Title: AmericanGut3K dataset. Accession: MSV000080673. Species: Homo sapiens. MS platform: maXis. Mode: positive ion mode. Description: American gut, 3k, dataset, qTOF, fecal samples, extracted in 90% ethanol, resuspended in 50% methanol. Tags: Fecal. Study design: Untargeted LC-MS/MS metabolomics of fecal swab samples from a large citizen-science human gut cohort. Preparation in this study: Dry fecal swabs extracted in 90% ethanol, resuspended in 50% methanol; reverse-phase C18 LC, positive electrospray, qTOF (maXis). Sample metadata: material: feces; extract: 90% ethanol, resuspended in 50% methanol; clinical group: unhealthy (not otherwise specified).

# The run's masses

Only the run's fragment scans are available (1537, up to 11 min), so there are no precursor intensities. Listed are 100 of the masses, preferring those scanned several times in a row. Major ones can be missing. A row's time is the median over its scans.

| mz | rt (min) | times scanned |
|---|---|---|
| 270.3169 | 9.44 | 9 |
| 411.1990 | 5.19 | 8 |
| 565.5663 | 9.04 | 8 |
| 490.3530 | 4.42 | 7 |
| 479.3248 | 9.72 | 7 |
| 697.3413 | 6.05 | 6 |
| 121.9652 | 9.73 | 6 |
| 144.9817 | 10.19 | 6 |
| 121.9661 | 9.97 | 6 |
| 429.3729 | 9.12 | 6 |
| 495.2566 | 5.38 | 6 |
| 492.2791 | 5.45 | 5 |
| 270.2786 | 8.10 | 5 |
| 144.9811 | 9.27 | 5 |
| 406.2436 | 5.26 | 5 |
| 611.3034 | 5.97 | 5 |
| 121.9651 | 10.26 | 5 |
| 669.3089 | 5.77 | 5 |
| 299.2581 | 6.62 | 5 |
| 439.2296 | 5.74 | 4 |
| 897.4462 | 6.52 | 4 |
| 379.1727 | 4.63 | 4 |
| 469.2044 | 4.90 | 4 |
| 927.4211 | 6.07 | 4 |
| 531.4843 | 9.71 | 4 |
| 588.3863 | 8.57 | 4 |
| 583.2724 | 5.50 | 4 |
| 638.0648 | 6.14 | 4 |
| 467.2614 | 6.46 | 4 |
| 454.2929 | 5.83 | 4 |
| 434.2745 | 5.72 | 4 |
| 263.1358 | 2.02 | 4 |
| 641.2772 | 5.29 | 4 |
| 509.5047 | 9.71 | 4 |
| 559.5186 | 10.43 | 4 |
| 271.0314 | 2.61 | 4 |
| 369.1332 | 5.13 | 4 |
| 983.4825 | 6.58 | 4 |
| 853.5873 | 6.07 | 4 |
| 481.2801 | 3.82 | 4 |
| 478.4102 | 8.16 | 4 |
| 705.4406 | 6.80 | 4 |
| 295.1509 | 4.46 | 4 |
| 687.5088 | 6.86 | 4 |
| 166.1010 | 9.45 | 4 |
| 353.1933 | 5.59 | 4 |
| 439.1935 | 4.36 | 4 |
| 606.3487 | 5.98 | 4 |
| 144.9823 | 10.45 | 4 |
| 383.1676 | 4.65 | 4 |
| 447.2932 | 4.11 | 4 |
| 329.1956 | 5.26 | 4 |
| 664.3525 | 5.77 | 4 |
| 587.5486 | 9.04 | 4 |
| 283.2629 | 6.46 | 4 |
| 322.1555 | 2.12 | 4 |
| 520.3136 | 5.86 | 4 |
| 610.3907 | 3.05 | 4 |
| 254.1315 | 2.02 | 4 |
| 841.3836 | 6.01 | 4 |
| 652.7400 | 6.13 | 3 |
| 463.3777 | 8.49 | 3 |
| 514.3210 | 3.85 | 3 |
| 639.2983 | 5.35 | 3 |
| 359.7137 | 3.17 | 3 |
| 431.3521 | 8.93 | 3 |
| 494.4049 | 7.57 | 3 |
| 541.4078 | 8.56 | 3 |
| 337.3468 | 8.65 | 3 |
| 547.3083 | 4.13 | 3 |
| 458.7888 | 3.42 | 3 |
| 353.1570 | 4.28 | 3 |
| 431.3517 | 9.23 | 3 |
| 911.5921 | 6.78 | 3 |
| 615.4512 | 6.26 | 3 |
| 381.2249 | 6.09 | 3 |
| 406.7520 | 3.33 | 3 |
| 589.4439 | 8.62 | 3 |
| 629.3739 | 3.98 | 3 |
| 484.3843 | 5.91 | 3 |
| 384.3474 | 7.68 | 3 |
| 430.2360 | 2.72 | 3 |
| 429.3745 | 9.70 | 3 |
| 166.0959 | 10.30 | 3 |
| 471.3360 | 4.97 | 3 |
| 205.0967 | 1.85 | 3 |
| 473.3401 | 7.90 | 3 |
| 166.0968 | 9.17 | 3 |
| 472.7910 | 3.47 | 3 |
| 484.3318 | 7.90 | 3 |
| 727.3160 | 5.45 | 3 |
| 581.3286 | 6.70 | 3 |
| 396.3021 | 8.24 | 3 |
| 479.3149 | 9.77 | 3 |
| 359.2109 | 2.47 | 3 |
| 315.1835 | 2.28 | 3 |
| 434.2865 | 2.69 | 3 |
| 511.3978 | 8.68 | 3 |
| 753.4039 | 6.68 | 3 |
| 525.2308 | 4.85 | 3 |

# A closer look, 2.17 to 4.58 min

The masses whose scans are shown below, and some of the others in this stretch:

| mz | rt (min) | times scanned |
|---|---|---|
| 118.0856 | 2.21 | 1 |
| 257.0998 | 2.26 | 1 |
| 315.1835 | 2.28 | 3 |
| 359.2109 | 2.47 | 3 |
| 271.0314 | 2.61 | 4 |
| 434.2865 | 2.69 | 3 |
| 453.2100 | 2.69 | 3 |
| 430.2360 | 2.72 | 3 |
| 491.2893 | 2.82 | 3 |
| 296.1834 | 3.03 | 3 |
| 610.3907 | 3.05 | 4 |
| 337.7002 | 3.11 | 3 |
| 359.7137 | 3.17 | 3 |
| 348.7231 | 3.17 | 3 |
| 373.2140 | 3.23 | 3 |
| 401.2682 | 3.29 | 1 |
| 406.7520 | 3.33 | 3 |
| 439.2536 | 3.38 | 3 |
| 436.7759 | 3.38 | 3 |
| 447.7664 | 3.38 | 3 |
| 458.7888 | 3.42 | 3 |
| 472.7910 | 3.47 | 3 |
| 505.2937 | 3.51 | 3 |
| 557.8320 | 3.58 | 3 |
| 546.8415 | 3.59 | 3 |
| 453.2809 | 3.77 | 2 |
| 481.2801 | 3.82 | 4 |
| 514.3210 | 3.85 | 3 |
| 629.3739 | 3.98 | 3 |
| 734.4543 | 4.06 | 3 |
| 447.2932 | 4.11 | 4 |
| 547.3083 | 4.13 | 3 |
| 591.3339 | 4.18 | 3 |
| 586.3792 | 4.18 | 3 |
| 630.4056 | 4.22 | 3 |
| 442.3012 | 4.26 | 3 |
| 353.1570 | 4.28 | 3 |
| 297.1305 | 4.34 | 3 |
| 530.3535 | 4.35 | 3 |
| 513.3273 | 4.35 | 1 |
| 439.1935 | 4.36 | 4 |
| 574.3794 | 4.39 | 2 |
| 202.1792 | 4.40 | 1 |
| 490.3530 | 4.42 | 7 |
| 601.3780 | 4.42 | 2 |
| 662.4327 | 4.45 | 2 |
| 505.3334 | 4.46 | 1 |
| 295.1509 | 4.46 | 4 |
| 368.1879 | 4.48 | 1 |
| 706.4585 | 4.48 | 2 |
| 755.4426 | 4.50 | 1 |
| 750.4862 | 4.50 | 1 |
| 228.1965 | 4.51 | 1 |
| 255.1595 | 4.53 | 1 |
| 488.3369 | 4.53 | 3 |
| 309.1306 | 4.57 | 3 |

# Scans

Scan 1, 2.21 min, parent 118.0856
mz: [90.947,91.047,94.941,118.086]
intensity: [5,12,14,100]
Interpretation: Tentative composition C5H12NO2+.

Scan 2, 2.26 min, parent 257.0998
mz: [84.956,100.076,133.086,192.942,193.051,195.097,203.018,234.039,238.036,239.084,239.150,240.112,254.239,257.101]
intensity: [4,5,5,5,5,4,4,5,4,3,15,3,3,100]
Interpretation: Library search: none. No formula scored well. By mass alone: 133.086 C6H13O3+, 100.076 C5H10NO+.

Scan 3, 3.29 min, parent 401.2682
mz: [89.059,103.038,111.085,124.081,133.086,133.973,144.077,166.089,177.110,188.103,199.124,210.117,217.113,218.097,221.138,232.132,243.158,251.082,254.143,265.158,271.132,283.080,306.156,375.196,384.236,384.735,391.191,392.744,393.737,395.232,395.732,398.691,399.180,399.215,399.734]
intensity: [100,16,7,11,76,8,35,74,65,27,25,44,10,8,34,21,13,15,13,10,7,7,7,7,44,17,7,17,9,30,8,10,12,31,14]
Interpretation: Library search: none. No formula scored well. By mass alone: 133.086 C6H13O3+, 103.038 C4H7O3+, 89.059 C4H9O2+.

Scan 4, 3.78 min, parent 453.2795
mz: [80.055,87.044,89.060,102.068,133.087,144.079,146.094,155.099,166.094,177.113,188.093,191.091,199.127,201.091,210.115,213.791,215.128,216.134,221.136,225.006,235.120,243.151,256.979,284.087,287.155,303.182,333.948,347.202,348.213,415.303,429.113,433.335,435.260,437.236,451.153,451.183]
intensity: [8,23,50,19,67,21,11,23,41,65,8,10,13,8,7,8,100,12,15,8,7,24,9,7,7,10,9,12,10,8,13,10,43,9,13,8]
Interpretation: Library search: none. No formula scored well. By mass alone: 89.060 C4H9O2+, 87.044 C4H7O2+.

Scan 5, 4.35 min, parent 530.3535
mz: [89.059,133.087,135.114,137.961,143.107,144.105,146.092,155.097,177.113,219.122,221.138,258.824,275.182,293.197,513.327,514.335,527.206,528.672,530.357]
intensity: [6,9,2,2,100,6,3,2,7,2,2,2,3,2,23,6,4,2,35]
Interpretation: Likely CCCCCC(=O)OCCOCCOCCOCCOCCOCCOCCOCCOCCO (C24H48O11, [M+NH4]+). Confidence 0.70. Likely class: Fatty Acyls.
Peak formulas, by exact mass:
530.357 C24H52NO11+ precursor
513.327 C24H49O11+ loss of NH3
177.113 C8H17O4+ from *CCOCCOCCOCCO
143.107 C8H15O2+ from *CCOC(=O)CCCCC
89.059 C4H9O2+ from *CCOCCO
Possible structures for C24H48O11 [M+NH4]+ (probability):
CCCCCC(=O)OCCOCCOCCOCCOCCOCCOCCOCCOCCO, p=0.70
other, p=0.30

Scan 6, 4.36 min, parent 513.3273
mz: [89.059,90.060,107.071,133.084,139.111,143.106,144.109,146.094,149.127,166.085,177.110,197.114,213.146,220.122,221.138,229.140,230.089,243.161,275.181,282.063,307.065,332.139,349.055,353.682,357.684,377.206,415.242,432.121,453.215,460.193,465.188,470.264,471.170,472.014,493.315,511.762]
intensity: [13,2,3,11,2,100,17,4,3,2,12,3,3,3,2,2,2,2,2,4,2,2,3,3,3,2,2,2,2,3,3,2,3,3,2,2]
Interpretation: Elutes with scan 5, and together they fit one molecule, C24H48O11, as [M+NH4]+ there and [M+H]+ here. So this ion is probably C24H49O11+.
Peak formulas, by exact mass:
143.106 C8H15O2+
89.059 C4H9O2+

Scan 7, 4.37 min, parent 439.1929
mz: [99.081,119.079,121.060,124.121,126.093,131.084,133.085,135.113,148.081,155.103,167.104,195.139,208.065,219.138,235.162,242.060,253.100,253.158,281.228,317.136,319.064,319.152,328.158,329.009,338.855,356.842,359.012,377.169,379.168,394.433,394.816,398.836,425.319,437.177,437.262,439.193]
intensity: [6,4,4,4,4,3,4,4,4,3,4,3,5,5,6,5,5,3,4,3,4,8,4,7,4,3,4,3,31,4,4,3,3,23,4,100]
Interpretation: Tentative composition C20H32NaO9+.

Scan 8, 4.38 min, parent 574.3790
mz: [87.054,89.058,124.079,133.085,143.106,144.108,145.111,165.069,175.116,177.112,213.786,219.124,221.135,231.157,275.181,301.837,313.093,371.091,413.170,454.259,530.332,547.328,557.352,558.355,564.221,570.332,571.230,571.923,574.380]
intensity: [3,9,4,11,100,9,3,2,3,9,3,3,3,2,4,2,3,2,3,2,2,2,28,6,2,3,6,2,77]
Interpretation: Ion C26H56NO12+, likely [M+NH4]+ of C26H52O12; structure open. This scan alone may not settle the call. Confidence 0.91.
Peak formulas, by exact mass:
574.380 C26H56NO12+ precursor
557.352 C26H53O12+ loss of NH3
177.112 C8H17O4+
143.106 C8H15O2+
133.085 C6H13O3+
Possible structures for C26H52O12 [M+NH4]+ (probability):
CCCCCC(=O)OCCOCCOCCOCCOCCOCCOCCOCCOCCOCCO, p=0.38
CCC(C)(C)C(=O)OCCOCCOCCOCCOCCOCCOCCOCCOCCOCCO, p=0.07
other, p=0.55

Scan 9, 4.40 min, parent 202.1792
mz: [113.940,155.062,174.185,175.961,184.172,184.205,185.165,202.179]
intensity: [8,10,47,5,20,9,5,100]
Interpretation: Composition C11H24NO2+; not identified further. This scan alone may not settle the call.

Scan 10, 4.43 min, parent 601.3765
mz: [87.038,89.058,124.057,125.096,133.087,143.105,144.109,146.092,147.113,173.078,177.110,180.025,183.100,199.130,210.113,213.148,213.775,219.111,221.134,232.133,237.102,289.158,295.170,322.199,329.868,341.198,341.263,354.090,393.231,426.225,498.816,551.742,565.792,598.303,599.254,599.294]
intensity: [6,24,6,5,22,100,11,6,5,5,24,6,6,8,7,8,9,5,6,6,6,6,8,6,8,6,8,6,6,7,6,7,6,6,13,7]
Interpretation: Tentative composition C28H57O13+. This scan alone may not settle the call. Confidence 0.85.
Peak formulas, by exact mass:
295.170 C20H23O2+
289.158 C21H21O+
213.148 C12H21O3+
143.105 C8H15O2+
125.096 C8H13O+

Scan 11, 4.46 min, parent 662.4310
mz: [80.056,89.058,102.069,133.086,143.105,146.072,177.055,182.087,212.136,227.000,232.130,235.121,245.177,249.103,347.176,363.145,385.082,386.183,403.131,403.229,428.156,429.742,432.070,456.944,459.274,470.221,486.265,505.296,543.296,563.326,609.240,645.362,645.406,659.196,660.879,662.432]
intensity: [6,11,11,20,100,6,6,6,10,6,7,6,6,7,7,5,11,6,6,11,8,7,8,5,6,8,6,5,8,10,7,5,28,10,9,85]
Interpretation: Composition C30H64NO14+; not identified further. This scan alone may not settle the call.

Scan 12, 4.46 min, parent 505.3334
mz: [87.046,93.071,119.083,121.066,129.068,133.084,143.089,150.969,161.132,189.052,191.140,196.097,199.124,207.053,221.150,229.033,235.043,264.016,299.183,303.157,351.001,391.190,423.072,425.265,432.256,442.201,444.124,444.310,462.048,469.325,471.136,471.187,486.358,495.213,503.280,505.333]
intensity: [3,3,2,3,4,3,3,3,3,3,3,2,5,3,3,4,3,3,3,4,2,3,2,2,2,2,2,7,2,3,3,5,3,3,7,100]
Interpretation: Tentative composition C26H49O9+. This scan alone may not settle the call.

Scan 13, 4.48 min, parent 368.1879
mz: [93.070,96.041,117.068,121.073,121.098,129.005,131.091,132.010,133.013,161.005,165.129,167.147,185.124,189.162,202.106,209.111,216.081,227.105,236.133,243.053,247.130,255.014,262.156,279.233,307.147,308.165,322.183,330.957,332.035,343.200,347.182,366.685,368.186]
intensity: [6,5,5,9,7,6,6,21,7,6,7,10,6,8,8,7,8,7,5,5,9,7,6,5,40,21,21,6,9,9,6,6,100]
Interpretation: Tentative composition C19H30NO4S+. This scan alone may not settle the call.

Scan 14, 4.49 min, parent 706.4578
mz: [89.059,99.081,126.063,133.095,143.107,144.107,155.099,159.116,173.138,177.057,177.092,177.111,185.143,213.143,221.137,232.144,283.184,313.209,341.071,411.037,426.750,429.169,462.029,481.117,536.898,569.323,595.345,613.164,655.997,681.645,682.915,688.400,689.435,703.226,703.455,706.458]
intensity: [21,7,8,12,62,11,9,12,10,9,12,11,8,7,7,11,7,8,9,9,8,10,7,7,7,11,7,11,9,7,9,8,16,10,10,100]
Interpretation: Tentative composition C32H68NO15+. This scan alone may not settle the call.

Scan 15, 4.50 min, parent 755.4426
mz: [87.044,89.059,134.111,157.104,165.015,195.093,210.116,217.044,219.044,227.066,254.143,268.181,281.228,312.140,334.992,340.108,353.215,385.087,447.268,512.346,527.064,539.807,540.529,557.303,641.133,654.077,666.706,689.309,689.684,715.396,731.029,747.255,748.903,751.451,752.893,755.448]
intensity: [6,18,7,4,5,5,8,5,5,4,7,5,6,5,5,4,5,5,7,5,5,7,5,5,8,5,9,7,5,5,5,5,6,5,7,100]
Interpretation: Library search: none. No formula scored well. By mass alone: 89.059 C4H9O2+, 87.044 C4H7O2+.

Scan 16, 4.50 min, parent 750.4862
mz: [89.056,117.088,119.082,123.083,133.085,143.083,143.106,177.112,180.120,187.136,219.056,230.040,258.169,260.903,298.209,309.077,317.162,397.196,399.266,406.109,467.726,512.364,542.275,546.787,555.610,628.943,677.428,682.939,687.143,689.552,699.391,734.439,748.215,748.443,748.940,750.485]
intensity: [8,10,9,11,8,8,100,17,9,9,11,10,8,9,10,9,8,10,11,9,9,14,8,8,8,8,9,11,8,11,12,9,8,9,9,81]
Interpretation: Ion C34H72NO16+, likely [M+NH4]+ of C34H68O16; structure open. This scan alone may not settle the call. Confidence 0.76.
Peak formulas, by exact mass:
750.485 C34H72NO16+ precursor
677.428 C31H65O15+ loss of C3H7NO
399.266 C29H35O+
258.169 C13H24NO4+
177.112 C8H17O4+
143.106 C8H15O2+
133.085 C6H13O3+
Possible structures for C34H68O16 [M+NH4]+ (probability):
CCCCCC(=O)OCCOCCOCCOCCOCCOCCOCCOCCOCCOCCOCCOCCOCCOCCO (in silico), p=0.14
other, p=0.86

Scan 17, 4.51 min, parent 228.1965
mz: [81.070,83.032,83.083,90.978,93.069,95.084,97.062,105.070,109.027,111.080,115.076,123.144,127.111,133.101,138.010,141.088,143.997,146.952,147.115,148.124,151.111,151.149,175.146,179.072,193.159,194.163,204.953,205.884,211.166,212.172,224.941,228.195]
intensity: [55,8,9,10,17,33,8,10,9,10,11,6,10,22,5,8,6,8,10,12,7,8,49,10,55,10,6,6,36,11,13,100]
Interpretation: Composition C13H26NO2+; not identified further.

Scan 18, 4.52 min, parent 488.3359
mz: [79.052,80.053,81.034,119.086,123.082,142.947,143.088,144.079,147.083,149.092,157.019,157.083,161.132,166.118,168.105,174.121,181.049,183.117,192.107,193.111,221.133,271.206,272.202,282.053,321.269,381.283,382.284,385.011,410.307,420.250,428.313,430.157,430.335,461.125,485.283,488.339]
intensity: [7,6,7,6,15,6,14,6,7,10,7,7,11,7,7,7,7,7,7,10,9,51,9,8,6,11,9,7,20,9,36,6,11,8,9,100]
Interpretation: Tentative composition C29H46NO5+.

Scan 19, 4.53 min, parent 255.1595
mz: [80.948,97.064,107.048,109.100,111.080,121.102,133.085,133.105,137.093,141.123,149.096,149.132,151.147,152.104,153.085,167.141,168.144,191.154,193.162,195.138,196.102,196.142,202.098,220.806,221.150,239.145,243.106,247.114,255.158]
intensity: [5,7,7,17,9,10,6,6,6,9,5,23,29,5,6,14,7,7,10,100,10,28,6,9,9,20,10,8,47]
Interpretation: Tentative composition C14H23O4+. Confidence 0.69.
Peak formulas, by exact mass:
255.158 C14H23O4+ precursor
195.138 C12H19O2+ loss of C2H4O2
151.147 C11H19+
149.132 C11H17+
149.096 C10H13O+
111.080 C7H11O+
109.100 C8H13+
97.064 C6H9O+

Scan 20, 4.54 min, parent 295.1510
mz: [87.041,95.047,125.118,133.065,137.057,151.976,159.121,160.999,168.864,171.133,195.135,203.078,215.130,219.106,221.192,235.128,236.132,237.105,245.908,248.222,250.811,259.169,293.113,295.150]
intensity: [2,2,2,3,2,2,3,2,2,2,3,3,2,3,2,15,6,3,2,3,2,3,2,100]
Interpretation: Tentative composition C14H24NaO5+.

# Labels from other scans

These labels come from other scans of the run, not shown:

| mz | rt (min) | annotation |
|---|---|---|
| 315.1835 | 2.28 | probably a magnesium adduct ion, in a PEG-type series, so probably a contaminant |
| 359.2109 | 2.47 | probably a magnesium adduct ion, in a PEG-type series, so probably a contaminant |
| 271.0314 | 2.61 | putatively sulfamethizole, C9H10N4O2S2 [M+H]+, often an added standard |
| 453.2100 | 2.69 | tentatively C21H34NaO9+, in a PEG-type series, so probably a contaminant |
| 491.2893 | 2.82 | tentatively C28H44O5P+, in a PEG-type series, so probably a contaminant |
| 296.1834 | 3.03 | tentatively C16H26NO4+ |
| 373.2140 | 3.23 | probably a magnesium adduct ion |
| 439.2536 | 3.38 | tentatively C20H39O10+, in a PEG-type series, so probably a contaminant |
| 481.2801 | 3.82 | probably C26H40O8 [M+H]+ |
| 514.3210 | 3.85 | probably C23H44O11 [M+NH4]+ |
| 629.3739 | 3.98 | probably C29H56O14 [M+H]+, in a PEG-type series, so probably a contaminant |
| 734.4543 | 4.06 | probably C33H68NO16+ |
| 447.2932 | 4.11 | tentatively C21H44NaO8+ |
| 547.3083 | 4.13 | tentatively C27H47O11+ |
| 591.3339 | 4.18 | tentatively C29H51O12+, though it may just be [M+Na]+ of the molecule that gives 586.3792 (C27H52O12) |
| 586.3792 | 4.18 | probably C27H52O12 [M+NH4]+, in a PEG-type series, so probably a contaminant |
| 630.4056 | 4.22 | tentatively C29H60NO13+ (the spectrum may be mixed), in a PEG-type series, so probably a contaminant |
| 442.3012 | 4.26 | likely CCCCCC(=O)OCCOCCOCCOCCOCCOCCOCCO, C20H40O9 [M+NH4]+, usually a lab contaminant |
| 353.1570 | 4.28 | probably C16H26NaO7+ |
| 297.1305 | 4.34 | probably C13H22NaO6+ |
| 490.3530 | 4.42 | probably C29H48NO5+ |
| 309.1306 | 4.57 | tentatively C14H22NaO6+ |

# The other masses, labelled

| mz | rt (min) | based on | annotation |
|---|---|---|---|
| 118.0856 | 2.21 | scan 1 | tentatively C5H12NO2+ |
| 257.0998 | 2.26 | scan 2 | unlabelled |
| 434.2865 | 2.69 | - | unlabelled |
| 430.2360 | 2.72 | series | probably an ethoxylated polymer, one of a series 44.026 Da apart in neutral mass |
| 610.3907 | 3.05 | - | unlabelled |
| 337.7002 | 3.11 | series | probably an ethoxylated polymer, one of a series 44.026 Da apart in neutral mass |
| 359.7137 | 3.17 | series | probably an ethoxylated polymer, one of a series 44.026 Da apart in neutral mass |
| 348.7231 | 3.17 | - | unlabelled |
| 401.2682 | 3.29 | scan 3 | unlabelled |
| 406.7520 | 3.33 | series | probably an ethoxylated polymer, one of a series 44.026 Da apart in neutral mass |
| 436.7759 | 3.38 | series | probably an ethoxylated polymer, one of a series 44.026 Da apart in neutral mass |
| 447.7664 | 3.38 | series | probably an ethoxylated polymer, one of a series 44.026 Da apart in neutral mass |
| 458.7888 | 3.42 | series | probably an ethoxylated polymer, one of a series 44.026 Da apart in neutral mass |
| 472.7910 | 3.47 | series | probably an ethoxylated polymer, one of a series 44.026 Da apart in neutral mass |
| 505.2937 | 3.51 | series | probably an ethoxylated polymer, one of a series 44.026 Da apart in neutral mass |
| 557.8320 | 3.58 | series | probably an ethoxylated polymer, one of a series 44.026 Da apart in neutral mass |
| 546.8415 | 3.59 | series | probably an ethoxylated polymer, one of a series 44.026 Da apart in neutral mass |
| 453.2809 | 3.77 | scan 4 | unlabelled |
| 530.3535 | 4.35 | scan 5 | likely CCCCCC(=O)OCCOCCOCCOCCOCCOCCOCCOCCOCCO, C24H48O11 [M+NH4]+, usually a lab contaminant |
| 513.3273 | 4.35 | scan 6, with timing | probably [M+H]+ of the molecule that gives 530.3535 (likely CCCCCC(=O)OCCOCCOCCOCCOCCOCCOCCOCCOCCO), usually a lab contaminant |
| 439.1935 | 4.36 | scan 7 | tentatively C20H32NaO9+ |
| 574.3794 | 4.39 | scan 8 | probably C26H52O12 [M+NH4]+, in a PEG-type series, so probably a contaminant |
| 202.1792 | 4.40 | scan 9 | probably C11H24NO2+ |
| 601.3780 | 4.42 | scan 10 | tentatively C28H57O13+ |
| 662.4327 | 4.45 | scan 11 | probably C30H64NO14+ |
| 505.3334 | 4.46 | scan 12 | tentatively C26H49O9+ |
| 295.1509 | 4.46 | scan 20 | tentatively C14H24NaO5+ |
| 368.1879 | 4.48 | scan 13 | tentatively C19H30NO4S+ |
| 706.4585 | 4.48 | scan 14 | tentatively C32H68NO15+ |
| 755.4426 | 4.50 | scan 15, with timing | probably [M+Na]+ of the molecule that gives 750.4862 (C34H68O16) |
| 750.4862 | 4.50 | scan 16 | probably C34H68O16 [M+NH4]+ |
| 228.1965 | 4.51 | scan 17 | probably C13H26NO2+ |
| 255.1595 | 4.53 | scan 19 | tentatively C14H23O4+ |
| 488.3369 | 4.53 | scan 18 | tentatively C29H46NO5+ |

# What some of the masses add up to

- At 4.35 min, 2 masses probably come from one molecule, likely CCCCCC(=O)OCCOCCOCCOCCOCCOCCOCCOCCOCCO (C24H48O11), usually a lab contaminant: 530.3535 [M+NH4]+ and 513.3273 [M+H]+.
- At 4.50 min, 2 masses probably come from one molecule, C34H68O16: 750.4862 [M+NH4]+ and 755.4426 [M+Na]+.